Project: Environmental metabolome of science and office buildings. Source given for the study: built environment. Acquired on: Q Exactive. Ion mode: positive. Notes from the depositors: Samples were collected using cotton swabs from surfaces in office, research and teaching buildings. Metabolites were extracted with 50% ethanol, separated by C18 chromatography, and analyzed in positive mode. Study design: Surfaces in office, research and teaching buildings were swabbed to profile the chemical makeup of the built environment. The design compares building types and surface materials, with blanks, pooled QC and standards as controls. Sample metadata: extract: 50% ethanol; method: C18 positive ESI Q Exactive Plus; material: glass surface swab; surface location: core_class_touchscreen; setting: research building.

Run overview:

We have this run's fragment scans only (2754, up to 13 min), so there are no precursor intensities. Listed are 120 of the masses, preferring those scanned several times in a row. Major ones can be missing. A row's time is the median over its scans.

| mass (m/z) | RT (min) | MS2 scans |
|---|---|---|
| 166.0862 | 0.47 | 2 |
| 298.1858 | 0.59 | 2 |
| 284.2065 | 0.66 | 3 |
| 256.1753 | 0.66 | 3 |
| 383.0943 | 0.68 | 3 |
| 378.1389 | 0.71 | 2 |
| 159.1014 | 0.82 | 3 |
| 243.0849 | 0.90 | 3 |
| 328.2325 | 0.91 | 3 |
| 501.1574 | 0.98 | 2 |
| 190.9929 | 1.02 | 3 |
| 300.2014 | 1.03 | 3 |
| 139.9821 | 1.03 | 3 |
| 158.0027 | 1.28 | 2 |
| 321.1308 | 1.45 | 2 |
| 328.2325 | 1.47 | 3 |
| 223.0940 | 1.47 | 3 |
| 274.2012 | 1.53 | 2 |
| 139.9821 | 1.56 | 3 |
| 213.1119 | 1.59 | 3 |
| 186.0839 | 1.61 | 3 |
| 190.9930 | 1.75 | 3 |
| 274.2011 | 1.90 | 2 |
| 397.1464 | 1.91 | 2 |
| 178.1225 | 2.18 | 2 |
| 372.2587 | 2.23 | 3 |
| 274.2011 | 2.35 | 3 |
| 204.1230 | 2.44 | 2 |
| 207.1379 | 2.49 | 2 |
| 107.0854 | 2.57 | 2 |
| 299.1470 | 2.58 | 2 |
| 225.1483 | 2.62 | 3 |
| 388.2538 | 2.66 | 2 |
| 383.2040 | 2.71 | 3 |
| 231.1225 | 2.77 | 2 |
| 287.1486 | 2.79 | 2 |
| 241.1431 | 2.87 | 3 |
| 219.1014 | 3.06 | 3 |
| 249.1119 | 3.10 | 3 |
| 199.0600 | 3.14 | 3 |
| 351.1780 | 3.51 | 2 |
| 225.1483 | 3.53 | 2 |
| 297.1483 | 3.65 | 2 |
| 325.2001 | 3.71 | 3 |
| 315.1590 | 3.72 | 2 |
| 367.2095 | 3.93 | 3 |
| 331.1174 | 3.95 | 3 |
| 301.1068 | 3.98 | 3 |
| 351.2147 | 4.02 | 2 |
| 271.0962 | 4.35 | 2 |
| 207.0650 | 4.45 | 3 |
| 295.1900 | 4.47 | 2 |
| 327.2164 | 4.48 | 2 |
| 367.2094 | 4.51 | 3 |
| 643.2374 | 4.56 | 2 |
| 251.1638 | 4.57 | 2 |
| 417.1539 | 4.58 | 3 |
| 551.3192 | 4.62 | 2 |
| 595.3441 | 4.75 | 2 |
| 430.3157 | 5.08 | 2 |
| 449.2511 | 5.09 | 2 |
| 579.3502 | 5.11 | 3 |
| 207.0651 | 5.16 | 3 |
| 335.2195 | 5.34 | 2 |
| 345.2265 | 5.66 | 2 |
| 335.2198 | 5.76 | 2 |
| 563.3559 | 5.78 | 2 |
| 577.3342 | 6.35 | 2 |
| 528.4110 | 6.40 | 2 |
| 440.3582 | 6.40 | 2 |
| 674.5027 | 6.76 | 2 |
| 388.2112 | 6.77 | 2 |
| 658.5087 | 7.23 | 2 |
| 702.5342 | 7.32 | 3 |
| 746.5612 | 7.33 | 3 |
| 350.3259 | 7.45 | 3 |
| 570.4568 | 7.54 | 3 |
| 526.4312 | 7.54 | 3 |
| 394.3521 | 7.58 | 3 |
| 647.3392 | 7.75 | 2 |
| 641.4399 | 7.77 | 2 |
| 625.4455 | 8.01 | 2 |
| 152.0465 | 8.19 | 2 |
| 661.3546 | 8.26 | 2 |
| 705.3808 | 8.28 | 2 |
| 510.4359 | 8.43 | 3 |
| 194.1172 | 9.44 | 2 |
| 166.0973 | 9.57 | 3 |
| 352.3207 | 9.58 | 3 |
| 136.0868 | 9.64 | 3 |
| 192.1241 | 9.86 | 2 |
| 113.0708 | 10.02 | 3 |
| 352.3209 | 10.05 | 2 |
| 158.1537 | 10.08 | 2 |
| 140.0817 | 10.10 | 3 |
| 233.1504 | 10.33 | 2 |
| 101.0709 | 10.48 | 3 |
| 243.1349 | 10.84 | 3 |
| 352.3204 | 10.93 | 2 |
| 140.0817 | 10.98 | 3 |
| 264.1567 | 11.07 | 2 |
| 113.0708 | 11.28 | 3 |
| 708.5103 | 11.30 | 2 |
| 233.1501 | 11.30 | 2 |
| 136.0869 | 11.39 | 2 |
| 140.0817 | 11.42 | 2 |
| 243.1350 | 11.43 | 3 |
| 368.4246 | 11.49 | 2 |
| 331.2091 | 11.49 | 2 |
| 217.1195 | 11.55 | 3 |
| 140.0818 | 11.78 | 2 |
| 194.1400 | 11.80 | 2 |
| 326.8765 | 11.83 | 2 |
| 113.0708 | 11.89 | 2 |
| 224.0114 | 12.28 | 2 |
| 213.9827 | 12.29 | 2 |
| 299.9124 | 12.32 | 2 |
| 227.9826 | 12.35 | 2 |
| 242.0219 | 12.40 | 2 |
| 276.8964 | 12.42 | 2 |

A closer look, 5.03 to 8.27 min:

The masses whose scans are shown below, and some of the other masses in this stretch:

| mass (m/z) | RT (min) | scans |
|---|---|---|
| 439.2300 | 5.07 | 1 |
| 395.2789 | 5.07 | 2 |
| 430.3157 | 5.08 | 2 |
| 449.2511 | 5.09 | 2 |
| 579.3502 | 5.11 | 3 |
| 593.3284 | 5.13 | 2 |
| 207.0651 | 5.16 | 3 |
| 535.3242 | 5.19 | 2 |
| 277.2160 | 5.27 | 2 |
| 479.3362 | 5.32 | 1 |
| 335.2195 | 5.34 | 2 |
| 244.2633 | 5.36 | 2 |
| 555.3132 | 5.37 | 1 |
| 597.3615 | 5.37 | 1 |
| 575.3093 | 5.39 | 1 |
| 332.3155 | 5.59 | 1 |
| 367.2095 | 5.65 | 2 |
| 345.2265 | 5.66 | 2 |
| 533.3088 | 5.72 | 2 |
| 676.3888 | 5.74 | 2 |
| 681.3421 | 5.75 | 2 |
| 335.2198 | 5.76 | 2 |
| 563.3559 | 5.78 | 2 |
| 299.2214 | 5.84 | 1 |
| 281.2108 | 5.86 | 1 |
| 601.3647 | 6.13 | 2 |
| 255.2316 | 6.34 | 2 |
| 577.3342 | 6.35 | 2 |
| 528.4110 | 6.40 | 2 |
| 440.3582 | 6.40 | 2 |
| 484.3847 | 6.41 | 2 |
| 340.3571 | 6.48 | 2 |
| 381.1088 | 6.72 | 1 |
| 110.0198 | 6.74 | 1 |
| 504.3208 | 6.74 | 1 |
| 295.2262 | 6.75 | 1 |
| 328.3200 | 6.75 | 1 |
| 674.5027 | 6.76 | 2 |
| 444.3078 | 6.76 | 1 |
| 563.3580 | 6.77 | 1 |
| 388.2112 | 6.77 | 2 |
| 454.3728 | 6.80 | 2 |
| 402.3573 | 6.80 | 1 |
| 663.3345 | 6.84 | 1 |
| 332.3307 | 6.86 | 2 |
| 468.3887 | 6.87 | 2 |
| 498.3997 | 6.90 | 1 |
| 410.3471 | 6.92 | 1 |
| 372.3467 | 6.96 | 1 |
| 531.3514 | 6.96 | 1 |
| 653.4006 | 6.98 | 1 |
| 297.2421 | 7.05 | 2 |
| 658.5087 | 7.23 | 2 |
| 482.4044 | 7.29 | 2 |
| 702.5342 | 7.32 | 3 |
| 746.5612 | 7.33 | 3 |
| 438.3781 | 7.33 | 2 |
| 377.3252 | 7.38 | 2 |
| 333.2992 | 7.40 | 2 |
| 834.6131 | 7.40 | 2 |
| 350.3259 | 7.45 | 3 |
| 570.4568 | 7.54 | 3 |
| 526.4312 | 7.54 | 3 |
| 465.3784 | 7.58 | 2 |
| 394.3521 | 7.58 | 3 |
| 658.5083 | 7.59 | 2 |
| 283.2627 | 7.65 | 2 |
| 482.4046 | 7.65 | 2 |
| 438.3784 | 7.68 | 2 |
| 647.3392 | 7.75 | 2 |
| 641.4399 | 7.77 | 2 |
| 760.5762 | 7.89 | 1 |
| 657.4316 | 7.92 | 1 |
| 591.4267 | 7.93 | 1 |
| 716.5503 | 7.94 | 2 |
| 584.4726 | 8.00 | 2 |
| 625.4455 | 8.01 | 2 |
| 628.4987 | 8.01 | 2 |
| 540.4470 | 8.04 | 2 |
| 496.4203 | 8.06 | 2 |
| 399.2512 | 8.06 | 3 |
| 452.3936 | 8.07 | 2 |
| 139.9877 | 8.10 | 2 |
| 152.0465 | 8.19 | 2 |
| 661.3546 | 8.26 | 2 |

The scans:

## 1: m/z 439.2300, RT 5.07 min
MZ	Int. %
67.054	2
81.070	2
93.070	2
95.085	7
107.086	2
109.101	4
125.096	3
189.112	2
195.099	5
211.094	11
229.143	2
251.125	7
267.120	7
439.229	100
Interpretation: Ion C21H36NaO8+, likely [M+Na]+ of C21H36O8; structure open.
Annotated peaks:
m/z 439.229 C21H36NaO8+ (precursor)
m/z 267.120 C12H20NaO5+
m/z 251.125 C12H20NaO4+
m/z 229.143 C12H21O4+
m/z 211.094 C9H16NaO4+
m/z 195.099 C9H16NaO3+
m/z 189.112 C9H17O4+
m/z 125.096 C8H13O+
m/z 109.101 C8H13+
m/z 107.086 C8H11+
m/z 95.085 C7H11+
m/z 93.070 C7H9+
m/z 81.070 C6H9+
m/z 67.054 C5H7+

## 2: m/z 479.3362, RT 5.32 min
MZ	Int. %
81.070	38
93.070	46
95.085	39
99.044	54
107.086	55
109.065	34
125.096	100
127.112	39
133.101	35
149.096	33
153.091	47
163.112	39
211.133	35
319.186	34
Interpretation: Precursor ion composition C28H47O6+; no structure assigned.
Annotated peaks:
m/z 211.133 C12H19O3+
m/z 163.112 C11H15O+
m/z 153.091 C9H13O2+
m/z 149.096 C10H13O+
m/z 133.101 C10H13+
m/z 127.112 C8H15O+
m/z 125.096 C8H13O+
m/z 109.065 C7H9O+
m/z 107.086 C8H11+
m/z 99.044 C5H7O2+
m/z 95.085 C7H11+
m/z 93.070 C7H9+
m/z 81.070 C6H9+

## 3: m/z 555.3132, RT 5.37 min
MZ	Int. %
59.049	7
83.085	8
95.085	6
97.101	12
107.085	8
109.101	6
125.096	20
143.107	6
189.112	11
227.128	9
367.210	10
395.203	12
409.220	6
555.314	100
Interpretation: Ion formula probably C27H48NaO10+.
Annotated peaks:
m/z 555.314 C27H48NaO10+ (precursor)
m/z 409.220 C20H34NaO7+
m/z 395.203 C19H32NaO7+
m/z 367.210 C18H32NaO6+
m/z 227.128 C12H19O4+
m/z 189.112 C9H17O4+
m/z 143.107 C8H15O2+
m/z 125.096 C8H13O+
m/z 109.101 C8H13+
m/z 107.085 C8H11+
m/z 97.101 C7H13+
m/z 95.085 C7H11+
m/z 83.085 C6H11+
m/z 59.049 C3H7O+

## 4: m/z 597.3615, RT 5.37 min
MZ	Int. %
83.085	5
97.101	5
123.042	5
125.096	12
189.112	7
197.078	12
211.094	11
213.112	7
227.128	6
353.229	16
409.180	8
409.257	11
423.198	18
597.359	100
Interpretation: Ion C30H54NaO10+, likely [M+Na]+ of C30H54O10; structure open. A better scan would help confirm this.
Annotated peaks:
m/z 597.359 C30H54NaO10+ (precursor)
m/z 423.198 C20H32NaO8+
m/z 353.229 C18H34NaO5+
m/z 227.128 C12H19O4+
m/z 213.112 C11H17O4+
m/z 211.094 C9H16NaO4+
m/z 197.078 C8H14NaO4+
m/z 189.112 C9H17O4+
m/z 125.096 C8H13O+
m/z 123.042 C5H8NaO2+
m/z 97.101 C7H13+
m/z 83.085 C6H11+

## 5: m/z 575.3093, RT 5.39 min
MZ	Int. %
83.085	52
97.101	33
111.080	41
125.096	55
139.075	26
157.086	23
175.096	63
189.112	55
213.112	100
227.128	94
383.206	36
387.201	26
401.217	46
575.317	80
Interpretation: By mass alone: 157.086 C8H13O3+, 139.075 C8H11O2+, 125.096 C8H13O+, 111.080 C7H11O+, 97.101 C7H13+, 83.085 C6H11+.

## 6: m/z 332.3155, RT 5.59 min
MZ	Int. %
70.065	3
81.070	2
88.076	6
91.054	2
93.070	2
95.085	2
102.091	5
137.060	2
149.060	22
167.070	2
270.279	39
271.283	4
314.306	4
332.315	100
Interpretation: Ion formula probably C19H42NO3+.
Annotated peaks:
m/z 332.315 C19H42NO3+ (precursor)
m/z 314.306 C19H40NO2+ (H2O lost)
m/z 270.279 C17H36NO+ (C2H6O2 lost)
m/z 95.085 C7H11+
m/z 93.070 C7H9+
m/z 91.054 C7H7+
m/z 81.070 C6H9+

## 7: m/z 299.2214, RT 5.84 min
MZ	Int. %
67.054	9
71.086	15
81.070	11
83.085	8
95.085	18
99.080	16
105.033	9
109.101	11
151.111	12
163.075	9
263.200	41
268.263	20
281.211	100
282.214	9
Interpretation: Ion C17H31O4+, likely [M+H]+ of C17H30O4; structure open.
Annotated peaks:
m/z 281.211 C17H29O3+ (H2O lost)
m/z 263.200 C17H27O2+ (2 H2O lost)
m/z 163.075 C10H11O2+
m/z 151.111 C10H15O+
m/z 109.101 C8H13+
m/z 105.033 C7H5O+
m/z 99.080 C6H11O+
m/z 95.085 C7H11+
m/z 83.085 C6H11+
m/z 81.070 C6H9+
m/z 71.086 C5H11+
m/z 67.054 C5H7+

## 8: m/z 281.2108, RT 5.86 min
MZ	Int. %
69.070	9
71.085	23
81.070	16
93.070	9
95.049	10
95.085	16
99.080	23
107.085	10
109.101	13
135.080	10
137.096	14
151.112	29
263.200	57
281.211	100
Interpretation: Appears at about the same time as scan 7, and the two masses fit one molecule, C17H30O4, as [M+H]+ there and [M+H-H2O]+ here. So this ion is probably C17H29O3+.
Annotated peaks:
m/z 281.211 C17H29O3+ (precursor)
m/z 263.200 C17H27O2+ (H2O lost)
m/z 151.112 C10H15O+
m/z 137.096 C9H13O+
m/z 109.101 C8H13+
m/z 107.085 C8H11+
m/z 99.080 C6H11O+
m/z 95.085 C7H11+
m/z 95.049 C6H7O+
m/z 93.070 C7H9+
m/z 81.070 C6H9+
m/z 71.085 C5H11+
m/z 69.070 C5H9+

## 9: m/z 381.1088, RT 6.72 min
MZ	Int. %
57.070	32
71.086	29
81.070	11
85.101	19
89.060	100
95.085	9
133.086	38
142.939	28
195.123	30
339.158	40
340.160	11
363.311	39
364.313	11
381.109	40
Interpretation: By mass alone: 133.086 C6H13O3+, 95.085 C7H11+, 89.060 C4H9O2+, 85.101 C6H13+, 81.070 C6H9+, 71.086 C5H11+, 57.070 C4H9+. Often a marker: 133.086 (polyethylene glycol unit), 89.060 (polyethylene glycol unit); isomers are possible.

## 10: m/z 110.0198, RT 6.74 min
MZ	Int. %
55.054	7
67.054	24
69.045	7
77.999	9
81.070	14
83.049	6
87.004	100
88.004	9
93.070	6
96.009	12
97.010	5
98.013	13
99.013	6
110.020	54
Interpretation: No annotation.

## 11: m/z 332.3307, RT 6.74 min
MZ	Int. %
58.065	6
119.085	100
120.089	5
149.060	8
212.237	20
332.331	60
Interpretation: Likely dodecyl-[(4-ethylphenyl)methyl]-dimethylazanium, CCCCCCCCCCCC[N+](C)(C)Cc1ccc(CC)cc1 or a close isomer (C23H42N, [M]+). Likely class: Benzene and substituted derivatives.
Annotated peaks:
m/z 332.331 C23H42N+ (precursor)
m/z 212.237 C14H30N+
m/z 119.085 C9H11+
m/z 58.065 C3H8N+

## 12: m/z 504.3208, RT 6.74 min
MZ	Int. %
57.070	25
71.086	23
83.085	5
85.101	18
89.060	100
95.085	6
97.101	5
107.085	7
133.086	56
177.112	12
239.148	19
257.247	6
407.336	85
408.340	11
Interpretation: Tentatively C12-alkyl-5-ethoxy-sulfate, CCCCCCCCCCCCOCCOCCOCCOCCOCCOS(=O)(=O)O or a related isomer (C22H46O9S, [M+NH4]+). Likely class: Organic sulfuric acids and derivatives. A better scan would help confirm this.
Annotated peaks:
m/z 407.336 C22H47O6+ (H3NO3S lost)
m/z 257.247 C16H33O2+
m/z 239.148 C10H23O6+
m/z 177.112 C8H17O4+
m/z 133.086 C6H13O3+
m/z 107.085 C8H11+
m/z 97.101 C7H13+
m/z 95.085 C7H11+
m/z 89.060 C4H9O2+
m/z 85.101 C6H13+
m/z 83.085 C6H11+
m/z 71.086 C5H11+
m/z 57.070 C4H9+

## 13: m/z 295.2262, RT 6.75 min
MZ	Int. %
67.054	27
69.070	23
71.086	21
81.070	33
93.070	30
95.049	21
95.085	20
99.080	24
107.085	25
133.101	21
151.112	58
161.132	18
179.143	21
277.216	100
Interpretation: Ion C18H31O3+, likely [M+H]+ of C18H30O3; structure open. Likely class: Fatty Acyls.
Annotated peaks:
m/z 277.216 C18H29O2+ (H2O lost)
m/z 179.143 C12H19O+
m/z 161.132 C12H17+
m/z 151.112 C10H15O+
m/z 133.101 C10H13+
m/z 107.085 C8H11+
m/z 99.080 C6H11O+
m/z 95.085 C7H11+
m/z 95.049 C6H7O+
m/z 93.070 C7H9+
m/z 81.070 C6H9+
m/z 71.086 C5H11+
m/z 69.070 C5H9+
m/z 67.054 C5H7+

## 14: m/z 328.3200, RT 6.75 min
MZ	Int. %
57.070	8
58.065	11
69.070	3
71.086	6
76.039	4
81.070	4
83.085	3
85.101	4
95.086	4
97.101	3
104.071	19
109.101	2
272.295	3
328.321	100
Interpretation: Ion C20H42NO2+, likely [M+H]+ of C20H41NO2; structure open.
Annotated peaks:
m/z 328.321 C20H42NO2+ (precursor)
m/z 272.295 C17H38NO+ (C3H4O lost)
m/z 109.101 C8H13+
m/z 104.071 C4H10NO2+
m/z 97.101 C7H13+
m/z 95.086 C7H11+
m/z 85.101 C6H13+
m/z 83.085 C6H11+
m/z 81.070 C6H9+
m/z 76.039 C2H6NO2+
m/z 71.086 C5H11+
m/z 69.070 C5H9+
m/z 58.065 C3H8N+
m/z 57.070 C4H9+

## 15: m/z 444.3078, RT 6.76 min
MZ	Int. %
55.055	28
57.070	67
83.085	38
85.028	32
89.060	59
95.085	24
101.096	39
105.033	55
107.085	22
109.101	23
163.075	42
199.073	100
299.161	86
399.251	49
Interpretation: Ion C20H47NO7P+, likely [M+NH4]+ of C20H43O7P; structure open. A better scan would help confirm this.
Annotated peaks:
m/z 399.251 C18H40O7P+ (C2H7N lost)
m/z 299.161 C12H28O6P+
m/z 199.073 C6H16O5P+
m/z 163.075 C10H11O2+
m/z 109.101 C8H13+
m/z 107.085 C8H11+
m/z 105.033 C7H5O+
m/z 101.096 C6H13O+
m/z 95.085 C7H11+
m/z 89.060 C4H9O2+
m/z 85.028 C4H5O2+
m/z 83.085 C6H11+
m/z 57.070 C4H9+
m/z 55.055 C4H7+

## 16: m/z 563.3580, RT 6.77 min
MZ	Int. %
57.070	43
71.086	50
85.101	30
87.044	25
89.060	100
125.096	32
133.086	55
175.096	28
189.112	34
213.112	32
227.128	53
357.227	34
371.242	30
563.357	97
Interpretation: Tentative formulas, best first: C32H51O8+ 0.70. Assuming C32H51O8+: fragments: 371.242 C20H35O6+, 357.227 C19H33O6+, 227.128 C12H19O4+, 213.112 C11H17O4+, 189.112 C9H17O4+, 175.096 C8H15O4+, 125.096 C8H13O+, 87.044 C4H7O2+, 85.101 C6H13+, 71.086 C5H11+, 57.070 C4H9+.

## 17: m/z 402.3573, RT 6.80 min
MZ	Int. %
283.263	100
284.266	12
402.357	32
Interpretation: Likely 2-hexadecanoyloxyethyl-bis(2-hydroxyethyl)-methylazanium, CCCCCCCCCCCCCCCC(=O)OCC[N+](C)(CCO)CCO or a close isomer (C23H48NO4, [M]+).
Annotated peaks:
m/z 402.357 C23H48NO4+ (precursor)
m/z 283.263 C18H35O2+

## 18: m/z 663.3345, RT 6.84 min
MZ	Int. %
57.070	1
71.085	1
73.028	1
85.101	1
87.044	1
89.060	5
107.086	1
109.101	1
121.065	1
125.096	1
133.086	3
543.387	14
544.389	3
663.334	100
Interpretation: By mass alone: 133.086 C6H13O3+, 125.096 C8H13O+, 121.065 C8H9O+, 109.101 C8H13+, 107.086 C8H11+, 89.060 C4H9O2+, 87.044 C4H7O2+, 85.101 C6H13+, 73.028 C3H5O2+, 71.085 C5H11+, 57.070 C4H9+. Often a marker: 133.086 (polyethylene glycol unit), 89.060 (polyethylene glycol unit); isomers are possible.

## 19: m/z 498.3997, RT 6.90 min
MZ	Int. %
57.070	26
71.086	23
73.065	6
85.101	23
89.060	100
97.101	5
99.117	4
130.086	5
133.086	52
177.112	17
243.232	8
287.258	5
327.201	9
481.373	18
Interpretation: Tentatively CCCCCCCCCCCOCCOCCOCCOCCOCCOCCOCCO or a related isomer (C25H52O8, [M+NH4]+). Likely class: Organooxygen compounds.
Annotated peaks:
m/z 481.373 C25H53O8+ (NH3 lost)
m/z 327.201 C14H31O8+
m/z 243.232 C15H31O2+
m/z 177.112 C8H17O4+
m/z 133.086 C6H13O3+
m/z 99.117 C7H15+
m/z 97.101 C7H13+
m/z 89.060 C4H9O2+
m/z 85.101 C6H13+
m/z 73.065 C4H9O+
m/z 71.086 C5H11+
m/z 57.070 C4H9+

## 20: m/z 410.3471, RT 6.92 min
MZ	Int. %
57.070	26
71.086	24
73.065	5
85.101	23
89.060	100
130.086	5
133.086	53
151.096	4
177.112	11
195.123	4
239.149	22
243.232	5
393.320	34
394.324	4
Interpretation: Tentatively 2-[2-[2-[2-(2-undecoxyethoxy)ethoxy]ethoxy]ethoxy]ethanol, CCCCCCCCCCCOCCOCCOCCOCCOCCO or a related isomer (C21H44O6, [M+NH4]+). Likely class: Organooxygen compounds.
Annotated peaks:
m/z 393.320 C21H45O6+ (NH3 lost)
m/z 239.149 C10H23O6+
m/z 195.123 C8H19O5+
m/z 151.096 C6H15O4+
m/z 85.101 C6H13+
m/z 73.065 C4H9O+
m/z 71.086 C5H11+
m/z 57.070 C4H9+

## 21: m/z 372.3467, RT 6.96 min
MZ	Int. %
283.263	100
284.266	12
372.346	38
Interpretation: Likely 2-hexadecanoyloxyethyl-(2-hydroxyethyl)-dimethylazanium, CCCCCCCCCCCCCCCC(=O)OCC[N+](C)(C)CCO or a close isomer (C22H46NO3, [M]+).
Annotated peaks:
m/z 372.346 C22H46NO3+ (precursor)
m/z 283.263 C18H35O2+ (C4H11NO lost)

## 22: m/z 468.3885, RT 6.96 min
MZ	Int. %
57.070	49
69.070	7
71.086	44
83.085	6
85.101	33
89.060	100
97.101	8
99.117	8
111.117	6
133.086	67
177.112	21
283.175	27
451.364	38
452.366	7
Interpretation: Tentatively Hexaethylene glycol monododecyl ether, CCCCCCCCCCCCOCCOCCOCCOCCOCCOCCO or a related isomer (C24H50O7, [M+NH4]+). Likely class: Organooxygen compounds.
Annotated peaks:
m/z 451.364 C24H51O7+ (NH3 lost)
m/z 283.175 C12H27O7+
m/z 111.117 C8H15+
m/z 99.117 C7H15+
m/z 97.101 C7H13+
m/z 85.101 C6H13+
m/z 83.085 C6H11+
m/z 71.086 C5H11+
m/z 69.070 C5H9+
m/z 57.070 C4H9+

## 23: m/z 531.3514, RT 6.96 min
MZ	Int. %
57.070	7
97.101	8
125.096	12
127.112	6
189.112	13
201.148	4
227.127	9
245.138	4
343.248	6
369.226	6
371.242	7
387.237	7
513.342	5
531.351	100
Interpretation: Ion formula probably C28H51O9+.
Annotated peaks:
m/z 531.351 C28H51O9+ (precursor)
m/z 513.342 C28H49O8+ (H2O lost)
m/z 387.237 C20H35O7+
m/z 371.242 C20H35O6+
m/z 369.226 C20H33O6+
m/z 343.248 C19H35O5+
m/z 245.138 C12H21O5+
m/z 227.127 C12H19O4+
m/z 201.148 C11H21O3+
m/z 189.112 C9H17O4+
m/z 127.112 C8H15O+
m/z 125.096 C8H13O+
m/z 97.101 C7H13+
m/z 57.070 C4H9+

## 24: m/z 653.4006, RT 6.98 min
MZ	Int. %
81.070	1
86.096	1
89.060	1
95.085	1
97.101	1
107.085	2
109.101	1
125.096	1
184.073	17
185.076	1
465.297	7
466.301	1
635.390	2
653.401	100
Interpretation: Precursor loses H2O to 635.390. Tentative formulas, best first: C34H57N2O10+ 0.70. Assuming C34H57N2O10+: fragments: 635.390 C34H55N2O9+, 465.297 C25H41N2O6+, 125.096 C8H13O+, 109.101 C8H13+, 107.085 C8H11+, 97.101 C7H13+, 95.085 C7H11+, 86.096 C5H12N+, 81.070 C6H9+.

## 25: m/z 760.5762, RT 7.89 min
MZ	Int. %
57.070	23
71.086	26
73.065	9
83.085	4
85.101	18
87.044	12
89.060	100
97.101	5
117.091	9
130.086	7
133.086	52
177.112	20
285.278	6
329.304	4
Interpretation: Tentatively CCCCCCCCCCCCCCOCCOCCOCCOCCOCCOCCOCCOCCOCCOCCOCCOCCO or a related isomer (C38H78O13, [M+NH4]+). Likely class: Organooxygen compounds.
Annotated peaks:
m/z 285.278 C18H37O2+
m/z 177.112 C8H17O4+
m/z 133.086 C6H13O3+
m/z 117.091 C6H13O2+
m/z 97.101 C7H13+
m/z 89.060 C4H9O2+
m/z 87.044 C4H7O2+
m/z 85.101 C6H13+
m/z 73.065 C4H9O+
m/z 71.086 C5H11+
m/z 57.070 C4H9+

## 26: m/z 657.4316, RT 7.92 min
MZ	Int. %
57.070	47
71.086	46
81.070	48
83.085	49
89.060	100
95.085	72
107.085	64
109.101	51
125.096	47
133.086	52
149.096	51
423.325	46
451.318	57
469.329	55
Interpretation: By mass alone: 149.096 C10H13O+, 133.086 C6H13O3+, 125.096 C8H13O+, 109.101 C8H13+, 107.085 C8H11+, 95.085 C7H11+, 89.060 C4H9O2+, 83.085 C6H11+, 81.070 C6H9+, 71.086 C5H11+, 57.070 C4H9+. Often a marker: 133.086 (polyethylene glycol unit), 89.060 (polyethylene glycol unit); isomers are possible. Tentative formulas, best first: C37H62NaO8+ 0.38.

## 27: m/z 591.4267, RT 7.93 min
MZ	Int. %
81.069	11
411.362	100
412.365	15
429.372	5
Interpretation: Tentatively CCC(CCC(C)C1CCC2C3C(=O)C=C4CC(OC5OC(CO)C(O)C(O)C5O)CCC4(C)C3CCC12C)C(C)C or a related isomer (C35H58O7, [M+H]+). Likely class: Steroids and steroid derivatives.
Annotated peaks:
m/z 429.372 C29H49O2+
m/z 411.362 C29H47O+

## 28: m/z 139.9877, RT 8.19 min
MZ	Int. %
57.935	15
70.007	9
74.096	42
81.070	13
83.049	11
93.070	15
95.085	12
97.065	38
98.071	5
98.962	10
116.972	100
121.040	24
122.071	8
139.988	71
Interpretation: Likely inorganic or metal-containing ion. A better scan would help confirm this.

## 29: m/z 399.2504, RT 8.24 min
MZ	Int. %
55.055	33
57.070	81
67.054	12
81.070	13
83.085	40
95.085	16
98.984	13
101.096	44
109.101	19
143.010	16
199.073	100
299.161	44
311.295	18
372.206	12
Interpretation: [M+H]+ of C18H39O7P, probably Tri(butoxyethyl)phosphate, CCCCOCCOP(=O)(OCCOCCCC)OCCOCCCC. Likely class: Organic phosphoric acids and derivatives.
Possible structures for C18H39O7P [M+H]+ (probability):
Tri(butoxyethyl)phosphate, CCCCOCCOP(=O)(OCCOCCCC)OCCOCCCC: 76%
none of these: 24%
Annotated peaks:
m/z 299.161 C12H28O6P+ (*OP(=O)(OCCOCCCC)OCCOCCCC)
m/z 199.073 C6H16O5P+
m/z 143.010 C2H8O5P+
m/z 109.101 C8H13+
m/z 101.096 C6H13O+ (*CCOCCCC)
m/z 98.984 H4O4P+
m/z 95.085 C7H11+
m/z 83.085 C6H11+
m/z 81.070 C6H9+
m/z 67.054 C5H7+
m/z 57.070 C4H9+ (*CCCC)
m/z 55.055 C4H7+

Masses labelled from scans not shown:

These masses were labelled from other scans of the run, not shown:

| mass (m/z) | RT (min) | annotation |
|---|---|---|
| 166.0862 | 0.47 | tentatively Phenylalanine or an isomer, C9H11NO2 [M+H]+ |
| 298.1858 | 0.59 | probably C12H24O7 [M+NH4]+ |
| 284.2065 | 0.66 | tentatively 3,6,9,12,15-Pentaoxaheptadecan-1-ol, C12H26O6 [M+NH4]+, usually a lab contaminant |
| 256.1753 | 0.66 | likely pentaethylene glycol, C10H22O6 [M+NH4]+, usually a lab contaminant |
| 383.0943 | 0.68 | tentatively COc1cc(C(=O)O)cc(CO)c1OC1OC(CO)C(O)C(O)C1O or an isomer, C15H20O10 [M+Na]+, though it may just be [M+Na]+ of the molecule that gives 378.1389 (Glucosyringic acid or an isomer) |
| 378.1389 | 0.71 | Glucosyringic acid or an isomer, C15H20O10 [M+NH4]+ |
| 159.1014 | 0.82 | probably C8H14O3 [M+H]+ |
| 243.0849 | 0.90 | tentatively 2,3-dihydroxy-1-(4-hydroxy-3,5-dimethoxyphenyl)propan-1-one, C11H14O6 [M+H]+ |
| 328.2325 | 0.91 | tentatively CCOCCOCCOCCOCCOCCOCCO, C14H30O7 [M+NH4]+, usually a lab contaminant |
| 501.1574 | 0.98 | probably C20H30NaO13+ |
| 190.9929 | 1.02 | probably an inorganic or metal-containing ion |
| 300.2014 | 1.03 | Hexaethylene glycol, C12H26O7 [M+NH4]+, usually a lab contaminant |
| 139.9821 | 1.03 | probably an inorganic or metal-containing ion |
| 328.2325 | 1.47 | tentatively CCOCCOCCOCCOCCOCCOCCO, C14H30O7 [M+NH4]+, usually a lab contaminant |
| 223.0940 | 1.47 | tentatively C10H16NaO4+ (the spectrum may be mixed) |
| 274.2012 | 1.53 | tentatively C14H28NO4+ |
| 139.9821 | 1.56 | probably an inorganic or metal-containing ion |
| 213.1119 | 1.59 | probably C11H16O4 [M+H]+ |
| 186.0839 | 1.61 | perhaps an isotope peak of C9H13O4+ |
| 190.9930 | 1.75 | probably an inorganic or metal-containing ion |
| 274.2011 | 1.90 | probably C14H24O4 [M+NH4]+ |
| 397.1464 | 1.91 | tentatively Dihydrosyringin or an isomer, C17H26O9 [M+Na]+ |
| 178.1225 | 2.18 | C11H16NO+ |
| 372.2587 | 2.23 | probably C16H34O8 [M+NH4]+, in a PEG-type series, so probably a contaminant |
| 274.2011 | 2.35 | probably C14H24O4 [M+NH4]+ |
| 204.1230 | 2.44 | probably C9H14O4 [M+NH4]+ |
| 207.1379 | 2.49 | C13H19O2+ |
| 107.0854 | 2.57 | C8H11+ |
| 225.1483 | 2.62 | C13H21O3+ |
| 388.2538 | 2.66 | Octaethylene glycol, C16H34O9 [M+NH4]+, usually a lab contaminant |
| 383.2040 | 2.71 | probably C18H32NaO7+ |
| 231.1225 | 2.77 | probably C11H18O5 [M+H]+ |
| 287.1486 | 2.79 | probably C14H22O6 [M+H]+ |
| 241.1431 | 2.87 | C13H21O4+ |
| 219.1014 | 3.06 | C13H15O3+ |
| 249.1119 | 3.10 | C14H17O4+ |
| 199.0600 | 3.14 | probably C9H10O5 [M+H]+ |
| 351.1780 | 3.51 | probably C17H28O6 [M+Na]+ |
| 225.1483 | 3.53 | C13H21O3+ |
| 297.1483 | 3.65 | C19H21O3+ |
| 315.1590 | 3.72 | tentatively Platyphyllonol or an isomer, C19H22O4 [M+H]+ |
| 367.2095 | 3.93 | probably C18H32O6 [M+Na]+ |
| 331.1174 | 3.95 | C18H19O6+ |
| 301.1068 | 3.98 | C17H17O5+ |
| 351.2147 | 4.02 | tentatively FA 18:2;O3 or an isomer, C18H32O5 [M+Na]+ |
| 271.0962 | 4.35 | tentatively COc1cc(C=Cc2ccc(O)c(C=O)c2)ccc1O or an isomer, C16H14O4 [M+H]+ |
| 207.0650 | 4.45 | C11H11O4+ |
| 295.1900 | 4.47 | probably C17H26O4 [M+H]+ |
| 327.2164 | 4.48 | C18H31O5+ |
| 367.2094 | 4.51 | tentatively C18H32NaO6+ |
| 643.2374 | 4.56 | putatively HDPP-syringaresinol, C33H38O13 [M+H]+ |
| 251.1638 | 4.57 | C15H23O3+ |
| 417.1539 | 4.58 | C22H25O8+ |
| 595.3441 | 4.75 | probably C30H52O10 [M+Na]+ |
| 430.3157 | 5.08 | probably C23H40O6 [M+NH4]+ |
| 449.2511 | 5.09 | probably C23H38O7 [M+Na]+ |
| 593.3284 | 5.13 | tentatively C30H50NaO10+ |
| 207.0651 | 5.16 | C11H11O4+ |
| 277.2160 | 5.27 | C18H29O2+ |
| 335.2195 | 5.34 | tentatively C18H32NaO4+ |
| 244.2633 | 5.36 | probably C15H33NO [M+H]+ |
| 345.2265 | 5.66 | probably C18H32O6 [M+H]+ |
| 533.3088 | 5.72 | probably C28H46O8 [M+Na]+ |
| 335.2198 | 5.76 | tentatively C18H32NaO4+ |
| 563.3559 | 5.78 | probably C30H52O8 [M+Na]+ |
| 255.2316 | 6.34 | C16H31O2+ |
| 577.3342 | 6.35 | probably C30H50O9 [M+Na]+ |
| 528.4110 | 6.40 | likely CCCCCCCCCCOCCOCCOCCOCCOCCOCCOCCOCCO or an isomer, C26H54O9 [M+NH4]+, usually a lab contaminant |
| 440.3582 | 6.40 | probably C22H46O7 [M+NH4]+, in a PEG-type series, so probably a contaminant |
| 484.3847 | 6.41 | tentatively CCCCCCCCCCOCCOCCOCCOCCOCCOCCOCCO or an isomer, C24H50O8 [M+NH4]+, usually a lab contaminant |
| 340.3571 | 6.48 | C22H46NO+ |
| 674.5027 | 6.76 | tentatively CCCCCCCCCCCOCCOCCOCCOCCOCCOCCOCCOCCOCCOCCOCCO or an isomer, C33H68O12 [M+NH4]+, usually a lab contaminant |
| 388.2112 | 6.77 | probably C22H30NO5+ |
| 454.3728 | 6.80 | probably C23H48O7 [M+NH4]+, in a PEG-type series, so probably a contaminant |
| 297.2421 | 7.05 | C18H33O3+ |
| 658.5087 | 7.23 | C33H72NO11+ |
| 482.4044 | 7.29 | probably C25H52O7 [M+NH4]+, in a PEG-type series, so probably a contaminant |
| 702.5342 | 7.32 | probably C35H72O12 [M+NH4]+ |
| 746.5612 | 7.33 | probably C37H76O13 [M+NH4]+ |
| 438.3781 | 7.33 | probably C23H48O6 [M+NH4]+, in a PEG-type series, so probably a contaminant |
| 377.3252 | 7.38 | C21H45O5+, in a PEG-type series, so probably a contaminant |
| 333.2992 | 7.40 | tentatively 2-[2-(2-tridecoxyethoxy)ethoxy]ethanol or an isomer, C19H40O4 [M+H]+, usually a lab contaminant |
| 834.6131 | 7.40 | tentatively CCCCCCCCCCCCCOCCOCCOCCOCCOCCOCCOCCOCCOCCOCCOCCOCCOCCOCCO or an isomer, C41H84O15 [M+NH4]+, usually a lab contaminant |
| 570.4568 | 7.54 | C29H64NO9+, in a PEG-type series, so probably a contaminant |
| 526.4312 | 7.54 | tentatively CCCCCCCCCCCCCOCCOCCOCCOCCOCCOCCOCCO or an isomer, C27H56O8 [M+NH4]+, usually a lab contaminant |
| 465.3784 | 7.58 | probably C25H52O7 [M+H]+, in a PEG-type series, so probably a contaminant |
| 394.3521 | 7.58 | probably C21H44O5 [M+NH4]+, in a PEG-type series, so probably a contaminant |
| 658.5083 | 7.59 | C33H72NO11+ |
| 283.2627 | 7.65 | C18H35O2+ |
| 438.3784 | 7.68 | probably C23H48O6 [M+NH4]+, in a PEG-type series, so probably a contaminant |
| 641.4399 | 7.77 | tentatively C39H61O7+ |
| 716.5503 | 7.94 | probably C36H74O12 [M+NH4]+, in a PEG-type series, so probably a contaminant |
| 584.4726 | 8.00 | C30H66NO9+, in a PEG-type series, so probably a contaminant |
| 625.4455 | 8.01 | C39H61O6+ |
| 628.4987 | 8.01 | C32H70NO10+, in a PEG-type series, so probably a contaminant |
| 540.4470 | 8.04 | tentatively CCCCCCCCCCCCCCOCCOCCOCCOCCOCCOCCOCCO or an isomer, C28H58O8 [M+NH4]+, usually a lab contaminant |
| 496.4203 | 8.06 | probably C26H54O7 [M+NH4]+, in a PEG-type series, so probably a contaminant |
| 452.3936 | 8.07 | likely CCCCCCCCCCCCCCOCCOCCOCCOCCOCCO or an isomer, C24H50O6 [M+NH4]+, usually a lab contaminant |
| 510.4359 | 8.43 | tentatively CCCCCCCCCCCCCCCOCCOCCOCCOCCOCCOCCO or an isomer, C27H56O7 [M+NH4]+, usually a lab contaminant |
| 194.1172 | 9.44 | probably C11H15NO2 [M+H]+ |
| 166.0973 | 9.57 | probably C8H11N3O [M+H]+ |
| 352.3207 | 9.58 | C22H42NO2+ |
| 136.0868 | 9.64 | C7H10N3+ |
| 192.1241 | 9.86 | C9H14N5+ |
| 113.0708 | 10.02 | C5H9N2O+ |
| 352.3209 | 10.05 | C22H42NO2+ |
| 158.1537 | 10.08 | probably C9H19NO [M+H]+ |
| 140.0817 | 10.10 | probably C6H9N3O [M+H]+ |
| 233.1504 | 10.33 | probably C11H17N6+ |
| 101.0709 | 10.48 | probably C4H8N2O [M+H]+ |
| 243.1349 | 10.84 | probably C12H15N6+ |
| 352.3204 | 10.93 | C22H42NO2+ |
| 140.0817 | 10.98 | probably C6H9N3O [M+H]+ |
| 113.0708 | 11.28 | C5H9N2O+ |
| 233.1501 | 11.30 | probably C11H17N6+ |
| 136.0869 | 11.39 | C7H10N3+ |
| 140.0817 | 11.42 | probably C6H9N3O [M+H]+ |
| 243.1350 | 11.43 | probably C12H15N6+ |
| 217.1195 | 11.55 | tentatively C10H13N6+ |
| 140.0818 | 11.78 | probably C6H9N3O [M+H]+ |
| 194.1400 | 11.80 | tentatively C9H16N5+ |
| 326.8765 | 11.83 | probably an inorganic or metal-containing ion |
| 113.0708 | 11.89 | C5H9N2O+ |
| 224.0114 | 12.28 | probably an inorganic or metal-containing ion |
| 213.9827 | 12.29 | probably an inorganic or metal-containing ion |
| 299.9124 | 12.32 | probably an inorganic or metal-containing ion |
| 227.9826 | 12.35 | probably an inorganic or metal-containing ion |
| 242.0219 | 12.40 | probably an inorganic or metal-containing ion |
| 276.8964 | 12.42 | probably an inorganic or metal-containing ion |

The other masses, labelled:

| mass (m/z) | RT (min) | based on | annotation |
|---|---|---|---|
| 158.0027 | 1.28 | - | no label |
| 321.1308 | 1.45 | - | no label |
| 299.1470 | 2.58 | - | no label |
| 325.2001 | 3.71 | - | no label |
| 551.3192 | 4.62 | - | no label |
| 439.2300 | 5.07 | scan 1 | probably C21H36O8 [M+Na]+ |
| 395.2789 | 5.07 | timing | probably [M+H-H2O]+ of the molecule that gives 430.3157 (C23H40O6) |
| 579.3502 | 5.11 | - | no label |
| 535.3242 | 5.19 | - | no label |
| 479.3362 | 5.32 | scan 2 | C28H47O6+ |
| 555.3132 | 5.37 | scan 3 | tentatively C27H48NaO10+ |
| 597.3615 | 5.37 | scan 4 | probably C30H54O10 [M+Na]+ |
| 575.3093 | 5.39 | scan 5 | no label |
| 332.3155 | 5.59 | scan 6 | tentatively C19H42NO3+ |
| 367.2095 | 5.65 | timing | probably [M+Na]+ of the molecule that gives 345.2265 (C18H32O6) |
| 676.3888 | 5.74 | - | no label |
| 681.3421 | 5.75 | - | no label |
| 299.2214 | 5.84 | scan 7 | probably C17H30O4 [M+H]+ |
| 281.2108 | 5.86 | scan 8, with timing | probably [M+H-H2O]+ of the molecule that gives 299.2214 (C17H30O4) |
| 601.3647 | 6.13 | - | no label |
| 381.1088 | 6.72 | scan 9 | no label |
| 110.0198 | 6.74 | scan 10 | no label |
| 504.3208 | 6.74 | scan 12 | tentatively C12-alkyl-5-ethoxy-sulfate or an isomer, C22H46O9S [M+NH4]+, usually a lab contaminant |
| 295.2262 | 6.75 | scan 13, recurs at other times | probably C18H30O3 [M+H]+ (perhaps background, or a peak's tail) |
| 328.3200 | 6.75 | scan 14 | probably C20H41NO2 [M+H]+ |
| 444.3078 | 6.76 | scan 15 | probably C20H43O7P [M+NH4]+ |
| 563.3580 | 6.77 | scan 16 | no label |
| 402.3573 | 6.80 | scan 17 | likely 2-hexadecanoyloxyethyl-bis(2-hydroxyethyl)-methylazanium or an isomer, C23H48NO4 [M]+, usually a lab contaminant |
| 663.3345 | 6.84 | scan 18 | no label |
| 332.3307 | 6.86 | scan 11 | likely dodecyl-[(4-ethylphenyl)methyl]-dimethylazanium or an isomer, C23H42N [M]+, usually a lab contaminant |
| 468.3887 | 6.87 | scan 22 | tentatively Hexaethylene glycol monododecyl ether or an isomer, C24H50O7 [M+NH4]+, usually a lab contaminant |
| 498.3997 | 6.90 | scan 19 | tentatively CCCCCCCCCCCOCCOCCOCCOCCOCCOCCOCCO or an isomer, C25H52O8 [M+NH4]+, usually a lab contaminant |
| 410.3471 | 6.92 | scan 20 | tentatively 2-[2-[2-[2-(2-undecoxyethoxy)ethoxy]ethoxy]ethoxy]ethanol or an isomer, C21H44O6 [M+NH4]+, usually a lab contaminant |
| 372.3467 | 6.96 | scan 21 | likely 2-hexadecanoyloxyethyl-(2-hydroxyethyl)-dimethylazanium or an isomer, C22H46NO3 [M]+ |
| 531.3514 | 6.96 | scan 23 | tentatively C28H51O9+ |
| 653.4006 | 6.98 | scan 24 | no label |
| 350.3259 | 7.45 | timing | probably [M+NH4]+ of the molecule that gives 333.2992 (tentatively 2-[2-(2-tridecoxyethoxy)ethoxy]ethanol or an isomer), usually a lab contaminant |
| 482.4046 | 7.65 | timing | probably [M+NH4]+ of the molecule that gives 465.3784 (C25H52O7), in a PEG-type series, so probably a contaminant |
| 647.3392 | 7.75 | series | probably an ethoxylated polymer, one of a series with steps of C2H4O |
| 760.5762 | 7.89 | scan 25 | tentatively CCCCCCCCCCCCCCOCCOCCOCCOCCOCCOCCOCCOCCOCCOCCOCCOCCO or an isomer, C38H78O13 [M+NH4]+, usually a lab contaminant |
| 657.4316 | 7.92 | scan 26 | no label |
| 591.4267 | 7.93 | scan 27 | tentatively CCC(CCC(C)C1CCC2C3C(=O)C=C4CC(OC5OC(CO)C(O)C(O)C5O)CCC4(C)C3CCC12C)C(C)C or an isomer, C35H58O7 [M+H]+ |
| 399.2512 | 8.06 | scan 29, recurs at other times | likely Tri(butoxyethyl)phosphate, C18H39O7P [M+H]+, usually a lab contaminant (perhaps background, or a peak's tail) |
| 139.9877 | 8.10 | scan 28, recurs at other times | probably an inorganic or metal-containing ion (perhaps background, or a peak's tail) |
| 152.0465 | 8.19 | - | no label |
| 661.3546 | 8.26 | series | probably an ethoxylated polymer, one of a series with steps of C2H4O |
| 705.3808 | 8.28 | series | probably an ethoxylated polymer, one of a series with steps of C2H4O |
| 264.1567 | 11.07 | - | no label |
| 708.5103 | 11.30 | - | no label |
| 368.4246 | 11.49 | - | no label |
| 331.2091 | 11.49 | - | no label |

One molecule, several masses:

- At 5.08 min, 2 masses probably come from one molecule, C23H40O6: 430.3157 [M+NH4]+ and 395.2789 [M+H-H2O]+.
- At 5.66 min, 2 masses probably come from one molecule, C18H32O6: 345.2265 [M+H]+ and 367.2095 [M+Na]+.
- At 5.84 min, 2 masses probably come from one molecule, C17H30O4: 299.2214 [M+H]+ and 281.2108 [M+H-H2O]+.
- At 7.40 min, 2 masses probably come from one molecule, tentatively 2-[2-(2-tridecoxyethoxy)ethoxy]ethanol or an isomer (C19H40O4), usually a lab contaminant: 333.2992 [M+H]+ and 350.3259 [M+NH4]+.
- At 7.58 min, 2 masses probably come from one molecule, C25H52O7, in a PEG-type series, so probably a contaminant: 465.3784 [M+H]+ and 482.4046 [M+NH4]+.